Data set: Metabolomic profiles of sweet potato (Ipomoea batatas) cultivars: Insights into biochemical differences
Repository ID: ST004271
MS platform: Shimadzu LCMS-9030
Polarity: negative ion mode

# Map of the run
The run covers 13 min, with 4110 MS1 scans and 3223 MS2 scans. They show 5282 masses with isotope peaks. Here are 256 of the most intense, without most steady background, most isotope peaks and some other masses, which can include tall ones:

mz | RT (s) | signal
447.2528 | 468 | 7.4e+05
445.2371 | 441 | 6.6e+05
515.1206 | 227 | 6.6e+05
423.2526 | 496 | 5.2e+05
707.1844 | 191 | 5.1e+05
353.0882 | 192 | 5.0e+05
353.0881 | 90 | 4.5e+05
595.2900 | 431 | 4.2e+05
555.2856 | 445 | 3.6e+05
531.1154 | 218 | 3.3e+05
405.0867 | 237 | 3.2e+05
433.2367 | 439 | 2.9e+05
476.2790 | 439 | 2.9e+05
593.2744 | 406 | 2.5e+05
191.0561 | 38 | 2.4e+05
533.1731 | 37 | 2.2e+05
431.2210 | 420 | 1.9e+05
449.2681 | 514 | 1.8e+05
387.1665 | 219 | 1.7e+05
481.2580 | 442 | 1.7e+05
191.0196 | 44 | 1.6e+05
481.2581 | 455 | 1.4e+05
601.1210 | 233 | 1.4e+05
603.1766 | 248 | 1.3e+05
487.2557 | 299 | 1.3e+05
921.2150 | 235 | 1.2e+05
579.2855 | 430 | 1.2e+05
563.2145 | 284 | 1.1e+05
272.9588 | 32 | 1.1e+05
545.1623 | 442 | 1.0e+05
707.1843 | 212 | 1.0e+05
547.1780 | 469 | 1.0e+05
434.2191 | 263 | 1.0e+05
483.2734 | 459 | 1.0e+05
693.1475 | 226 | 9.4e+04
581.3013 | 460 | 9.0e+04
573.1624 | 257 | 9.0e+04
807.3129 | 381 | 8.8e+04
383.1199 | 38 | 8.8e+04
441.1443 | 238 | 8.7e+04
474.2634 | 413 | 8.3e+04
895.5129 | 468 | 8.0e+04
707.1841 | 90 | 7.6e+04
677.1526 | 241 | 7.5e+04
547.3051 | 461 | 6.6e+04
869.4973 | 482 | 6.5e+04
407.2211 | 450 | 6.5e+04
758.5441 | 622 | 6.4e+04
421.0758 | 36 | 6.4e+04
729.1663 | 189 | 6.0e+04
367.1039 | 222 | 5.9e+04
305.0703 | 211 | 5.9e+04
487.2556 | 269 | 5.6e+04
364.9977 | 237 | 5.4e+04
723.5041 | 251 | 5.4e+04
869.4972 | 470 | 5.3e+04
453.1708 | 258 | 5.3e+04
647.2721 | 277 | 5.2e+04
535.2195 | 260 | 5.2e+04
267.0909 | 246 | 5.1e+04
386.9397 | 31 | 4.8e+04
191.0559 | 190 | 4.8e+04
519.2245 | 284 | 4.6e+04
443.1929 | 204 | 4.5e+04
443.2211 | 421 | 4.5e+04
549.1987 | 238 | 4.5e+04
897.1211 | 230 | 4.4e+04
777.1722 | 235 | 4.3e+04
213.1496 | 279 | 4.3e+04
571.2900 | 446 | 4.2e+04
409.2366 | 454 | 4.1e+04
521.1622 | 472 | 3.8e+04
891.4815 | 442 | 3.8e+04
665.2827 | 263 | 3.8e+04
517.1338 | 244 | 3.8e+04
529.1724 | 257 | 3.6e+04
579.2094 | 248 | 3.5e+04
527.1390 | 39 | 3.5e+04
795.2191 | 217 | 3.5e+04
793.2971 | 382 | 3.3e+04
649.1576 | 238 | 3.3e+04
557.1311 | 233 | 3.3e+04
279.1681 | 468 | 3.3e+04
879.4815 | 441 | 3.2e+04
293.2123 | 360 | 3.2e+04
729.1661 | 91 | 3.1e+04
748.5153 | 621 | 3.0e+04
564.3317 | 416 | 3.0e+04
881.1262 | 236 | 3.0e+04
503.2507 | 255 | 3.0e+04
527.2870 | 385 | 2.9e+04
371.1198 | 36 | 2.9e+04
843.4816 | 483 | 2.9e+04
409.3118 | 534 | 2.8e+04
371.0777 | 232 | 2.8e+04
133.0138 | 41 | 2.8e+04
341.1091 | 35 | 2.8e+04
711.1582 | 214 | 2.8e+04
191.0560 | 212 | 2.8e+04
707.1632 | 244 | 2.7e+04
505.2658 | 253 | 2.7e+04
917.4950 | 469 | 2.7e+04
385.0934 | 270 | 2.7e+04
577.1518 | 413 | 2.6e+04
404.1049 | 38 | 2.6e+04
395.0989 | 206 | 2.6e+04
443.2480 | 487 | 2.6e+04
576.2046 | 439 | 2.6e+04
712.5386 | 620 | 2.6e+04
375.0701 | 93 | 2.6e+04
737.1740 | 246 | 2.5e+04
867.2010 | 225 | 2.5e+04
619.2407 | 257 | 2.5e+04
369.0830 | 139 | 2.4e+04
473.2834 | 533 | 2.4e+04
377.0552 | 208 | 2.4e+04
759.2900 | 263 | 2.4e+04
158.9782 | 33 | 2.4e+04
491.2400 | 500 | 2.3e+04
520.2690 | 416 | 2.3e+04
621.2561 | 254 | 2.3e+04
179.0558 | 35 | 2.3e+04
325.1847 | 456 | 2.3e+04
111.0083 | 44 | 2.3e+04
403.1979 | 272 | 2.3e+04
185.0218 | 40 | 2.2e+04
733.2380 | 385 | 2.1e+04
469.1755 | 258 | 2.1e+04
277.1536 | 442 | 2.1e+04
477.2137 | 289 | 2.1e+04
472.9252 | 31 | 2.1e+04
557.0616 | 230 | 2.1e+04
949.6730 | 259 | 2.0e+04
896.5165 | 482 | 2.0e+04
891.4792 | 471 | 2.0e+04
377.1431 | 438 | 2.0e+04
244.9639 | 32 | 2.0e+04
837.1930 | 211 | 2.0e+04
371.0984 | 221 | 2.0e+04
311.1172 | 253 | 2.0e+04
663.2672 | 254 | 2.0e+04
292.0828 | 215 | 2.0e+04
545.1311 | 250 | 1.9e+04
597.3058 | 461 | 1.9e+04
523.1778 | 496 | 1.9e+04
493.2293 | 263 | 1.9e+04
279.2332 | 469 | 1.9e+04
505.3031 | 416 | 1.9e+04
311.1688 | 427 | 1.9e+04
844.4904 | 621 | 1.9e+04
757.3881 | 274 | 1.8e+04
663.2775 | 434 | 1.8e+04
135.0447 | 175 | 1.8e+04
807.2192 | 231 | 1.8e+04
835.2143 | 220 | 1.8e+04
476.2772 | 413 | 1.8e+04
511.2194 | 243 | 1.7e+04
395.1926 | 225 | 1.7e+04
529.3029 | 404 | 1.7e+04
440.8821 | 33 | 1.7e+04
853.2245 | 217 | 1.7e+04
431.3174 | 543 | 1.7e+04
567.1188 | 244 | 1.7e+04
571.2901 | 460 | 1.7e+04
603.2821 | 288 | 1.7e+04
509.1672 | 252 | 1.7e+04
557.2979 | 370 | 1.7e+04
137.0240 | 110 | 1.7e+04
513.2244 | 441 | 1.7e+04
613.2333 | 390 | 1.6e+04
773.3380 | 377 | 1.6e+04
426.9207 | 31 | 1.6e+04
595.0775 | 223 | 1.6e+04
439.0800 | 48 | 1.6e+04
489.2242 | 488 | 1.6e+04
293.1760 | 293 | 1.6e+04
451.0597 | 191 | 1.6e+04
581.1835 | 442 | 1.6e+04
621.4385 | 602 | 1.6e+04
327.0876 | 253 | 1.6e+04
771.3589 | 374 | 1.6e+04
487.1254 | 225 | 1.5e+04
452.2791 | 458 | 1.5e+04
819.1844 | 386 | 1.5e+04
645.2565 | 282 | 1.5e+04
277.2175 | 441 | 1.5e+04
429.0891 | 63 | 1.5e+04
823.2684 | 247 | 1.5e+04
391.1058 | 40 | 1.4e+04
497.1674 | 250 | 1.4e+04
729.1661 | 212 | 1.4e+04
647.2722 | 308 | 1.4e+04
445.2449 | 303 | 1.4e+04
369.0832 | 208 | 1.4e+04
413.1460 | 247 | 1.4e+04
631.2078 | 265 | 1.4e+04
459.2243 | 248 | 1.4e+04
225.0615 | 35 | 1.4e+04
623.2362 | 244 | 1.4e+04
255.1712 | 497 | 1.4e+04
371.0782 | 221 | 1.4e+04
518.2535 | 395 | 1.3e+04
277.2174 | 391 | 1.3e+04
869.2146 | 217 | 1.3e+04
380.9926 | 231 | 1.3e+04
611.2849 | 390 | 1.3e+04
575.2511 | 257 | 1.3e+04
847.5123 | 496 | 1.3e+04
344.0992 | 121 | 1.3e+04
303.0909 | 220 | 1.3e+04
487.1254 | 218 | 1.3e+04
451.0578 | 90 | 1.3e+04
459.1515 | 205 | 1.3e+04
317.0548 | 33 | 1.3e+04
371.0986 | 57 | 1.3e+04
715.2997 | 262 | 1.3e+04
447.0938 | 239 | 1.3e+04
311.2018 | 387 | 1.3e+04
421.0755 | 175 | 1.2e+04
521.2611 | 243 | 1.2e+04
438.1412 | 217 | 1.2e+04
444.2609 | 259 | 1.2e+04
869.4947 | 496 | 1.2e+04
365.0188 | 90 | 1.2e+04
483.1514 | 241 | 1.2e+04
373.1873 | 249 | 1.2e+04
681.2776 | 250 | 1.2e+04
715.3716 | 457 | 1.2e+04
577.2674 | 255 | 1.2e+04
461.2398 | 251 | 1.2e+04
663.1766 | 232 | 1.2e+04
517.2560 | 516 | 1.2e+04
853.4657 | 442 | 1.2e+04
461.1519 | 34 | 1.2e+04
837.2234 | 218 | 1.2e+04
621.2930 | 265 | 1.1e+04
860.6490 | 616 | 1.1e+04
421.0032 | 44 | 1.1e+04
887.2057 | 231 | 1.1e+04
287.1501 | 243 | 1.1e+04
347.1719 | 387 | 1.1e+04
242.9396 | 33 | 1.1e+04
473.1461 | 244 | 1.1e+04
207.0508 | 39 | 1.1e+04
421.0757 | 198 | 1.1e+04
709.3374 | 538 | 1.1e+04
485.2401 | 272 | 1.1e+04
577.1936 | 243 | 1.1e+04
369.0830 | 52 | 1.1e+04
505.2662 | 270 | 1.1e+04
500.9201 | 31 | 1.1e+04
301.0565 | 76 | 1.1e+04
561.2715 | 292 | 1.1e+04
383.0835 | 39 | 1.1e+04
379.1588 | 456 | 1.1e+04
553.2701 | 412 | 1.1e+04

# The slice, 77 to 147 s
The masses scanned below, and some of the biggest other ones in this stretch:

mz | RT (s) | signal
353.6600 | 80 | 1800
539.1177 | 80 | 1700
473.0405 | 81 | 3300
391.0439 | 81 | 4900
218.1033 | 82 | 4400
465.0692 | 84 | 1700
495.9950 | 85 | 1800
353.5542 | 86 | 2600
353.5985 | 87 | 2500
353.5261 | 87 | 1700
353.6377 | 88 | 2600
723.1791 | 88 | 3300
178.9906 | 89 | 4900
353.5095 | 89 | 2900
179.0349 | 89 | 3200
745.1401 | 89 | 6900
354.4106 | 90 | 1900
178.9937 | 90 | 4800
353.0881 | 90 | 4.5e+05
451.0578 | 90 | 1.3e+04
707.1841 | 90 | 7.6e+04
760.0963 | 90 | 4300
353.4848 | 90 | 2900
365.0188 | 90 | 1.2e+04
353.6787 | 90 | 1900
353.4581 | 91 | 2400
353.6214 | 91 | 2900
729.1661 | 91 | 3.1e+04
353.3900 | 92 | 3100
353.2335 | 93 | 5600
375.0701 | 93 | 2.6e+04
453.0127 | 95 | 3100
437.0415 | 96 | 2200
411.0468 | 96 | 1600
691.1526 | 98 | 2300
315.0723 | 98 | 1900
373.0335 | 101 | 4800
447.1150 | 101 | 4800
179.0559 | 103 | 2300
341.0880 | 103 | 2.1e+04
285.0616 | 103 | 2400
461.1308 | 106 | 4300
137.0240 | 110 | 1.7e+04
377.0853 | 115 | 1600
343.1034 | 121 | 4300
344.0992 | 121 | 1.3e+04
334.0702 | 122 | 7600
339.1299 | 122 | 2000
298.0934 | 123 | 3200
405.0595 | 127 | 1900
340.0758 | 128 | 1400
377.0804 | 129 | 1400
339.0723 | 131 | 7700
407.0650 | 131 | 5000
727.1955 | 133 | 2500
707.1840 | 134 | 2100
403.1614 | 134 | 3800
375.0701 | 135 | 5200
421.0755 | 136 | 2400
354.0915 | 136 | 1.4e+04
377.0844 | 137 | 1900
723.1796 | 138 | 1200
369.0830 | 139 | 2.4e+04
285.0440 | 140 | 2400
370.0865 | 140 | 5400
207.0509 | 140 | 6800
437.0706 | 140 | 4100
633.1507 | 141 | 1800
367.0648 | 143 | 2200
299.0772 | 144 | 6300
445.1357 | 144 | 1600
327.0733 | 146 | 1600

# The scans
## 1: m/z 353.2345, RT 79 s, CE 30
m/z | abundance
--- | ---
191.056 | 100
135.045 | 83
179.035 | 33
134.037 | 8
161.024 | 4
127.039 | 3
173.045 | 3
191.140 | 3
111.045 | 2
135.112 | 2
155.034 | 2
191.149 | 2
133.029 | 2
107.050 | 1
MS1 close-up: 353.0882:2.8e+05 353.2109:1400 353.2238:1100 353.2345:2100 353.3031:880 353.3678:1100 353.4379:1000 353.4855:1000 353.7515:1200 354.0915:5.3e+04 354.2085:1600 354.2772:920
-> The ion is C20H33O5-. The spectrum may be mixed.
Possible structures for C20H34O5 [M-H]- (probability): CC1CCC2(CO)C(C(=O)O)=CCCC2C1(C)CCC(CO)CCO 16% | other 84%
Assigned peaks: 179.035 C9H7O4- | 161.024 C9H5O3- | 135.045 C8H7O2-

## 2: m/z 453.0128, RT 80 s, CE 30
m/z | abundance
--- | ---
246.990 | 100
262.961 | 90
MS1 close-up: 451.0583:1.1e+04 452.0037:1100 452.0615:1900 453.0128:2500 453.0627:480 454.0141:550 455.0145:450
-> Likely inorganic or metal-containing ion. A better scan would help confirm this.

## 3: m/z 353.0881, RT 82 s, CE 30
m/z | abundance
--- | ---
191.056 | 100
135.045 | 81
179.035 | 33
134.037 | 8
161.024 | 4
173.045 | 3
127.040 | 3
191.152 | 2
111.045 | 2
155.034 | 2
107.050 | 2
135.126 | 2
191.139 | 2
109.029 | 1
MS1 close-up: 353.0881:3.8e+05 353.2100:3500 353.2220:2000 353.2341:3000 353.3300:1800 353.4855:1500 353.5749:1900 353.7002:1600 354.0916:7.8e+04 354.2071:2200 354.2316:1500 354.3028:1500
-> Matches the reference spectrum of Chlorogenic Acid. Formula C16H18O9, ion [M-H]-, structure O=C(C=Cc1ccc(O)c(O)c1)OC1CC(O)(C(=O)O)CC(O)C1O. Isomers are not excluded. Compound class: Organooxygen compounds.
Assigned peaks: 191.056 C7H11O6- quinate | 179.035 C9H7O4- caffeate | 173.045 C7H9O5- from *C1CC(O)(C(=O)O)CC(O)C1O | 161.024 C9H5O3- from *C(=O)C=Cc1ccc(O)c(O)c1 | 155.034 C7H7O4- | 135.045 C8H7O2- from *C=Cc1ccc(O)c(O)c1 | 127.040 C6H7O3- | 111.045 C6H7O2- | 109.029 C6H5O2- from *c1ccc(O)c(O)c1 | 107.050 C7H7O-

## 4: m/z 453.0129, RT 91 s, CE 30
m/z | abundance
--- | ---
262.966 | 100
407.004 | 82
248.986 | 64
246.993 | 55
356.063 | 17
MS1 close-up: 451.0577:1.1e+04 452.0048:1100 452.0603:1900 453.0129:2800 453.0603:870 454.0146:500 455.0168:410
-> Likely inorganic or metal-containing ion. A better scan would help confirm this.

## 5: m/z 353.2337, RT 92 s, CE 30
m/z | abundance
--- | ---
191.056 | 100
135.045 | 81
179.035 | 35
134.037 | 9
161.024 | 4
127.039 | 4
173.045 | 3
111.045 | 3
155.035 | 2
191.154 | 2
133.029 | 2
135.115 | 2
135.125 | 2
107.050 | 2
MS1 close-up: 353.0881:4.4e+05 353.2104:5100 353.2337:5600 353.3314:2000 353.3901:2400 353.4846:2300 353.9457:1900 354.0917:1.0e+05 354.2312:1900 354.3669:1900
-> The ion is C20H33O5-. The spectrum may be mixed.
Possible structures for C20H34O5 [M-H]- (probability): CC1CCC2(CO)C(C(=O)O)=CCCC2C1(C)CCC(CO)CCO 27% | other 73%
Assigned peaks: 179.035 C9H7O4- | 161.024 C9H5O3- | 135.045 C8H7O2-

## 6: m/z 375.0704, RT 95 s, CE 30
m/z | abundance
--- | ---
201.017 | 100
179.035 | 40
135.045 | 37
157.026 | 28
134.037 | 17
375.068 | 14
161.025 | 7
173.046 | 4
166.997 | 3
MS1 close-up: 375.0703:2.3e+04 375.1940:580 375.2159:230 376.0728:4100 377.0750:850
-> This mass peaks at the same time as that of scan 3, and the two masses fit one molecule, C16H18O9, as [M-H]- there and [M+Na-2H]- here. Likely Chlorogenic Acid, O=C(C=Cc1ccc(O)c(O)c1)OC1CC(O)(C(=O)O)CC(O)C1O or a close isomer (C16H18O9, [M+Na-2H]-). Class: Cinnamic acids and derivatives. Another ion of the same compound would help confirm this.
Assigned peaks: 375.068 C16H16NaO9- (precursor) | 201.017 C9H6NaO4- | 179.035 C9H7O4- | 173.046 C7H9O5- | 157.026 C8H6NaO2- | 135.045 C8H7O2- | 134.037 C8H6O2-•

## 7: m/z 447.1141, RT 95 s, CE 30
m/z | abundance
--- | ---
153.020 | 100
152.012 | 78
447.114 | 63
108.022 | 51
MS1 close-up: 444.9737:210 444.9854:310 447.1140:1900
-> Tentatively O=C(O)c1cc(OC2OC(CO)C(O)C(O)C2OC2OCC(O)(CO)C2O)ccc1O or a related isomer (C18H24O13, [M-H]-). Class: Organooxygen compounds.
Assigned peaks: 447.114 C18H23O13- (precursor) | 153.020 C7H5O4- | 152.012 C7H4O4-• | 108.022 C6H4O2-•

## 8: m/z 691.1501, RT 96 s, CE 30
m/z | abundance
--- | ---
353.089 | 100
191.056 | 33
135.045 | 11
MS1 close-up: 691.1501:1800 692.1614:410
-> Tentative composition C31H31O18-. A better scan would help confirm this.
Assigned peaks: 353.089 C16H17O9- | 191.056 C7H11O6- | 135.045 C8H7O2-

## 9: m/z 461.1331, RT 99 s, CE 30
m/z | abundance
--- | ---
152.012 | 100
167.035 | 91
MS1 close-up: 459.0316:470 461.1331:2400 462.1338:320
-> Ion C19H25O13-, likely [M-H]- of C19H26O13; structure open.
Assigned peaks: 167.035 C8H7O4- | 152.012 C7H4O4-•

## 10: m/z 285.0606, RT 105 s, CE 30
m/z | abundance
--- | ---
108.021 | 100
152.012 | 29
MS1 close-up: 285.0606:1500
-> Tentatively O=C(O)c1cc(OC2OCC(O)C(O)C2O)ccc1O or a related isomer (C12H14O8, [M-H]-). A better scan would help confirm this.
Possible structures for C12H14O8 [M-H]- (probability): O=C(O)c1cc(OC2OCC(O)C(O)C2O)ccc1O 33% | 2,3-dihydroxybenzoic acid, O=C(O)c1cccc(OC2OCC(O)C(O)C2O)c1O 3% | other 64%
Assigned peaks: 152.012 C7H4O4-• | 108.021 C6H4O2-•

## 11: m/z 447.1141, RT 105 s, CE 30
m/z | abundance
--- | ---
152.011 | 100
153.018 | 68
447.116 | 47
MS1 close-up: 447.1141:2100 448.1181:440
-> Ion C18H23O13-, likely [M-H]- of C18H24O13; structure open.
Assigned peaks: 447.116 C18H23O13- (precursor) | 153.018 C7H5O4- | 152.011 C7H4O4-•

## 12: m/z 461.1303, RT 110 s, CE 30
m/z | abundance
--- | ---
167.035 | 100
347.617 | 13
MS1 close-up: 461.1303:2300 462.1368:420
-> Tentatively O=C(OCC1OC(OC2(CO)OC(CO)C(O)C2O)C(O)C(O)C1O)c1ccc(O)cc1 or a related isomer (C19H26O13, [M-H]-). A better scan would help confirm this.
Assigned peaks: 167.035 C8H7O4-

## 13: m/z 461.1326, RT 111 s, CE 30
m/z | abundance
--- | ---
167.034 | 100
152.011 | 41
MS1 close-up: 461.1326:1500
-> Ion C19H25O13-, likely [M-H]- of C19H26O13; structure open.
Assigned peaks: 167.034 C8H7O4- | 152.011 C7H4O4-•

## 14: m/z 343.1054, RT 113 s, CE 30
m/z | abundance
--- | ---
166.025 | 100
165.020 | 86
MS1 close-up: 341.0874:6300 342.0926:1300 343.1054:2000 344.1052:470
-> Tentative composition C15H19O9-. A better scan would help confirm this. Much of the strong signal is not assigned to this ion.

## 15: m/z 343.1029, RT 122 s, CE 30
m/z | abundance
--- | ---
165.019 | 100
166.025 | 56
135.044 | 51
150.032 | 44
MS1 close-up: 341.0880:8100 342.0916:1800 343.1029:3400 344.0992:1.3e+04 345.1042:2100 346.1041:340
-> Ion C15H19O9-, likely [M-H]- of C15H20O9; structure open. A better scan would help confirm this.
Possible structures for C15H20O9 [M-H]- (probability): pleoside, COc1cc(O)c(C(C)=O)c(OC2OC(CO)C(O)C(O)C2O)c1 9% | COc1cc(C(=O)O)cc(C)c1OC1OC(CO)C(O)C(O)C1O 3% | other 88%
Assigned peaks: 165.019 C8H5O4- | 150.032 C8H6O3-• | 135.044 C8H7O2-

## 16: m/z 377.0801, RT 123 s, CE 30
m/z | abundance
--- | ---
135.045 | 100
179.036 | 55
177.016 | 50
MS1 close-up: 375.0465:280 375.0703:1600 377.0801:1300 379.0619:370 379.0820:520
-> Tentative composition C19H18ClO6-. A better scan would help confirm this.

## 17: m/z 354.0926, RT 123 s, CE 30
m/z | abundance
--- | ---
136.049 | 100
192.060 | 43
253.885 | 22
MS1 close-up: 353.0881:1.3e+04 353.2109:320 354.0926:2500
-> The ion is C16H17O9-. The selected precursor is its M+1 isotope peak.

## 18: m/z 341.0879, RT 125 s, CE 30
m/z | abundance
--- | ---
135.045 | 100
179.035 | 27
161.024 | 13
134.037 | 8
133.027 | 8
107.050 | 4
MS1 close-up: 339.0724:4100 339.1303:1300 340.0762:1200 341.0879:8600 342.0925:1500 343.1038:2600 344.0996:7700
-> Ion C15H17O9-, likely [M-H]- of C15H18O9; structure open. Class: Organooxygen compounds.
Possible structures for C15H18O9 [M-H]- (probability): Glucocaffeic acid, O=C(O)C=Cc1ccc(OC2OC(CO)C(O)C(O)C2O)c(O)c1 10% | Caffeic acid hexoside, O=C(C=Cc1ccc(O)c(O)c1)OC1OC(CO)C(O)C(O)C1O 10% | Caffeic acid 3-glucoside, O=C(O)C=Cc1ccc(O)c(OC2OC(CO)C(O)C(O)C2O)c1 6% | other 74%
Assigned peaks: 179.035 C9H7O4- | 161.024 C9H5O3- | 135.045 C8H7O2- | 107.050 C7H7O-

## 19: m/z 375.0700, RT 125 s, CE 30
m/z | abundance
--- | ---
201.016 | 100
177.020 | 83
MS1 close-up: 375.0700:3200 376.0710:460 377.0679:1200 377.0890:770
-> Tentatively Cryptochlorogenic acid, O=C(C=Cc1ccc(O)c(O)c1)OC1C(O)CC(O)(C(=O)O)CC1O (C16H18O9, [M+Na-2H]-). Another ion of the same compound would help confirm this.
Assigned peaks: 201.016 C9H6NaO4-

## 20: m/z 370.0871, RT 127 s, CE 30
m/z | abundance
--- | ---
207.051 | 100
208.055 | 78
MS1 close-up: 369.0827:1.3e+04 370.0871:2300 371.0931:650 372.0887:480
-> Tentative composition C18H16N3O4S-. Much of the strong signal is not assigned to this ion.

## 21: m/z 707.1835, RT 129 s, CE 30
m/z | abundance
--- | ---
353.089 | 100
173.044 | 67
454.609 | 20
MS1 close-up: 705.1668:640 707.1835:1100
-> Comes out with scan 19, and the two masses fit one molecule, C16H18O9, as [M+Na-2H]- there and [2M-H]- here. So this ion is probably C32H35O18-.

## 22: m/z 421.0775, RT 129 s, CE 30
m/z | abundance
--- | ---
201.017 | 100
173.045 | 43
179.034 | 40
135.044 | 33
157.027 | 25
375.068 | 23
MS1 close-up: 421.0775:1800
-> Tentative composition C17H18NaO11-. Another ion of the same compound would help confirm this.
Assigned peaks: 375.068 C16H16NaO9- | 201.017 C9H6NaO4- | 179.034 C9H7O4- | 173.045 C7H9O5- | 157.027 C8H6NaO2- | 135.044 C8H7O2-

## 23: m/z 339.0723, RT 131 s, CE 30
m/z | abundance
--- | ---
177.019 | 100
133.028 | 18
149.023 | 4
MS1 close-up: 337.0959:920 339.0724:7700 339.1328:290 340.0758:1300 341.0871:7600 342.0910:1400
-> Tentatively Esculin, O=c1ccc2cc(OC3OC(CO)C(O)C(O)C3O)c(O)cc2o1 or a related isomer (C15H16O9, [M-H]-). Class: Coumarins and derivatives.
Assigned peaks: 177.019 C9H5O4- | 149.023 C8H5O3-

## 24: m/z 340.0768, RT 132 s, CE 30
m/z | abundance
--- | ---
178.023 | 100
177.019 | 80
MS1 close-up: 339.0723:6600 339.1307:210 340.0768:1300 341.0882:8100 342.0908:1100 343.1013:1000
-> The ion is C15H15O9-. The selected precursor is its M+1 isotope peak.

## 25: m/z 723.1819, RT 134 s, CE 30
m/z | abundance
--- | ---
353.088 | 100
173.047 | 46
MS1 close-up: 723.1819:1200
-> Ion C32H35O19-, likely [M+HCOO]- of C31H34O17; structure open.
Assigned peaks: 353.088 C16H17O9-

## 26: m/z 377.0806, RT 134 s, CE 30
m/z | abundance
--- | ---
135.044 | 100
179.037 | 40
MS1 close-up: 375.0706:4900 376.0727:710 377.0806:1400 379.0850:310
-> Tentative composition C19H18ClO6-.
Assigned peaks: 135.044 C8H7O2-

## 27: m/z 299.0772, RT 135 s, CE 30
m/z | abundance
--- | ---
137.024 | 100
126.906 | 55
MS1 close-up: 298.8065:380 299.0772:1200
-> Ion C13H15O8-, likely [M-H]- of C13H16O8; structure open. A better scan would help confirm this.
Possible structures for C13H16O8 [M-H]- (probability): glucosyl salicylate, O=C(OC1OC(CO)C(O)C(O)C1O)c1ccccc1O 10% | O=C(O)c1cccc(OC2OC(CO)C(O)C(O)C2O)c1 3% | 1-(4-Hydroxybenzoyl)glucose, O=C(OC1OC(CO)C(O)C(O)C1O)c1ccc(O)cc1 3% | other 84%
Assigned peaks: 137.024 C7H5O3-

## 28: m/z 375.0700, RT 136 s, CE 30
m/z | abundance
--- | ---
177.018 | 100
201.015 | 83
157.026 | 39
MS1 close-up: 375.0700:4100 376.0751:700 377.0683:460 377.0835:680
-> The ion is C16H16NaO9-. Another ion of the same compound would help confirm this.

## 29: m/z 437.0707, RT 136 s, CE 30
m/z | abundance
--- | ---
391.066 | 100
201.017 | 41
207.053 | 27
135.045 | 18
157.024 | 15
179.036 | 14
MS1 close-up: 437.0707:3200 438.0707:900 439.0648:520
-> Tentative composition C17H18NaO12-. Another ion of the same compound would help confirm this.

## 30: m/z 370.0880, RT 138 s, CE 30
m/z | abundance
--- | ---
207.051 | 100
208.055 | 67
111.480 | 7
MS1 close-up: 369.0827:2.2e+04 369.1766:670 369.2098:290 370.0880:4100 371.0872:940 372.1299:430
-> Ion C16H17O10-, likely [M-H]- of C16H18O10; structure open. The selected precursor is its M+1 isotope peak.

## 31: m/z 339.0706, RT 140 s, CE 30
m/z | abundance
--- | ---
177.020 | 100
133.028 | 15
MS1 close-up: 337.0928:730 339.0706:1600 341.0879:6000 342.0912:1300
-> Tentatively Esculin, O=c1ccc2cc(OC3OC(CO)C(O)C(O)C3O)c(O)cc2o1 or a related isomer (C15H16O9, [M-H]-). Class: Coumarins and derivatives.
Assigned peaks: 177.020 C9H5O4- | 133.028 C8H5O2-

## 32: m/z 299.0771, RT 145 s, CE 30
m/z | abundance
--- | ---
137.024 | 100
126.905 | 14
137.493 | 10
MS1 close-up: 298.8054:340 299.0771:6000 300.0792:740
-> Ion C13H15O8-, likely [M-H]- of C13H16O8; structure open. A better scan would help confirm this.
Assigned peaks: 137.024 C7H5O3-

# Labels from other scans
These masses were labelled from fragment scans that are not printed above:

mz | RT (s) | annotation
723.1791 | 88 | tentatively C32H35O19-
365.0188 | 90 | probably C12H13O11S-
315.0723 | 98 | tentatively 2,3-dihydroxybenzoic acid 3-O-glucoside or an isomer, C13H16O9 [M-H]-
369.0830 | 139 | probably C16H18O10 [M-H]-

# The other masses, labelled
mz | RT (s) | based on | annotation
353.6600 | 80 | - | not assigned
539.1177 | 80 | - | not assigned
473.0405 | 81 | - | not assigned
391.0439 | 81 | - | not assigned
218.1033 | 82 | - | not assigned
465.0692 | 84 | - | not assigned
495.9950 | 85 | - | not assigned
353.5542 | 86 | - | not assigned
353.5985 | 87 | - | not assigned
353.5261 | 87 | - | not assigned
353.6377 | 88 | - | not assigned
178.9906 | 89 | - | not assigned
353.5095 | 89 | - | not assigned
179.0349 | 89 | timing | probably an in-source fragment of the molecule that gives 353.0881 (putatively Chlorogenic Acid)
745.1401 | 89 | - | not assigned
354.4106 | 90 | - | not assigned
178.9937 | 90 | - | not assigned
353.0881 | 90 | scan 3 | putatively Chlorogenic Acid, C16H18O9 [M-H]-
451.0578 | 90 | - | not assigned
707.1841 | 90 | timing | probably [2M-H]- of the molecule that gives 353.0881 (putatively Chlorogenic Acid)
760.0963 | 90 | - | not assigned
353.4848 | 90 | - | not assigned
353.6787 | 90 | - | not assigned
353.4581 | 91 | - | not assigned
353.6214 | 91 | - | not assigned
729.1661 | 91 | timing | probably [2M+Na-2H]- of the molecule that gives 353.0881 (putatively Chlorogenic Acid)
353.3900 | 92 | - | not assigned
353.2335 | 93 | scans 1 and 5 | C20H33O5- (the spectrum may be mixed)
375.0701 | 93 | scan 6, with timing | probably [M+Na-2H]- of the molecule that gives 353.0881 (putatively Chlorogenic Acid)
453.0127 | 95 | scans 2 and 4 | probably an inorganic or metal-containing ion
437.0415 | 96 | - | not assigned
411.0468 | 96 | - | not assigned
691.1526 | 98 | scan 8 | tentatively C31H31O18-
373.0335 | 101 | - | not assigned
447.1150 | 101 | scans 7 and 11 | tentatively O=C(O)c1cc(OC2OC(CO)C(O)C(O)C2OC2OCC(O)(CO)C2O)ccc1O or an isomer, C18H24O13 [M-H]-
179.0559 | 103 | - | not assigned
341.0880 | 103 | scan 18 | probably C15H18O9 [M-H]-
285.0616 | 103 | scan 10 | tentatively O=C(O)c1cc(OC2OCC(O)C(O)C2O)ccc1O or an isomer, C12H14O8 [M-H]-
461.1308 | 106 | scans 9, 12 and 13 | tentatively O=C(OCC1OC(OC2(CO)OC(CO)C(O)C2O)C(O)C(O)C1O)c1ccc(O)cc1 or an isomer, C19H26O13 [M-H]-
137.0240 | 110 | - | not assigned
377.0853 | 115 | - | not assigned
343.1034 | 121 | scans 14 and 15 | probably C15H20O9 [M-H]-
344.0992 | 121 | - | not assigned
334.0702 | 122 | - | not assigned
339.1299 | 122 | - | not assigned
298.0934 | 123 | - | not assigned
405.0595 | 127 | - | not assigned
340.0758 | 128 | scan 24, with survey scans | probably an isotope peak of 339.0723
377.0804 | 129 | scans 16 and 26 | tentatively C19H18ClO6-
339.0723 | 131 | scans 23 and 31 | tentatively Esculin or an isomer, C15H16O9 [M-H]-
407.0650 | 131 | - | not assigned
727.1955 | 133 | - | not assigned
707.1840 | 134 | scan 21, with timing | probably [2M-H]- of the molecule that gives 375.0701 (tentatively Cryptochlorogenic acid)
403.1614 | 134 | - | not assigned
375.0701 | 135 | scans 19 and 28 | tentatively Cryptochlorogenic acid, C16H18O9 [M+Na-2H]-
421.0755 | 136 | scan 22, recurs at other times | tentatively C17H18NaO11- (perhaps background, or a peak's tail)
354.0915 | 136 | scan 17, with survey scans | probably an isotope peak of 353.0881
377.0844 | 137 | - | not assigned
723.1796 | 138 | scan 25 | probably C31H34O17 [M+HCOO]-
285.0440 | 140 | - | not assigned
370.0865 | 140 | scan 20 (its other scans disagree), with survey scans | probably an isotope peak of 369.0830, and not the ion that its scan alone suggests
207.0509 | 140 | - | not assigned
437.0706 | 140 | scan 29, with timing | probably [M-H+HCOONa]- of the molecule that gives 369.0830 (C16H18O10)
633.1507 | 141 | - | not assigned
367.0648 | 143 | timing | probably [M-H+HCOONa]- of the molecule that gives 299.0772 (C13H16O8)
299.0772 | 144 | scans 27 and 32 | probably C13H16O8 [M-H]-
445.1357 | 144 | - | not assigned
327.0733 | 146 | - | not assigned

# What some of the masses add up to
- At 90 s, 5 masses probably come from one molecule, putatively Chlorogenic Acid (C16H18O9): 353.0881 [M-H]-, 375.0701 [M+Na-2H]-, 707.1841 [2M-H]-, 729.1661 [2M+Na-2H]- and 179.0349 fragment.
- At 135 s, 2 masses probably come from one molecule, tentatively Cryptochlorogenic acid (C16H18O9): 375.0701 [M+Na-2H]- and 707.1840 [2M-H]-.
- At 139 s, 2 masses probably come from one molecule, C16H18O10: 369.0830 [M-H]- and 437.0706 [M-H+HCOONa]-.
- At 144 s, 2 masses probably come from one molecule, C13H16O8: 299.0772 [M-H]- and 367.0648 [M-H+HCOONa]-.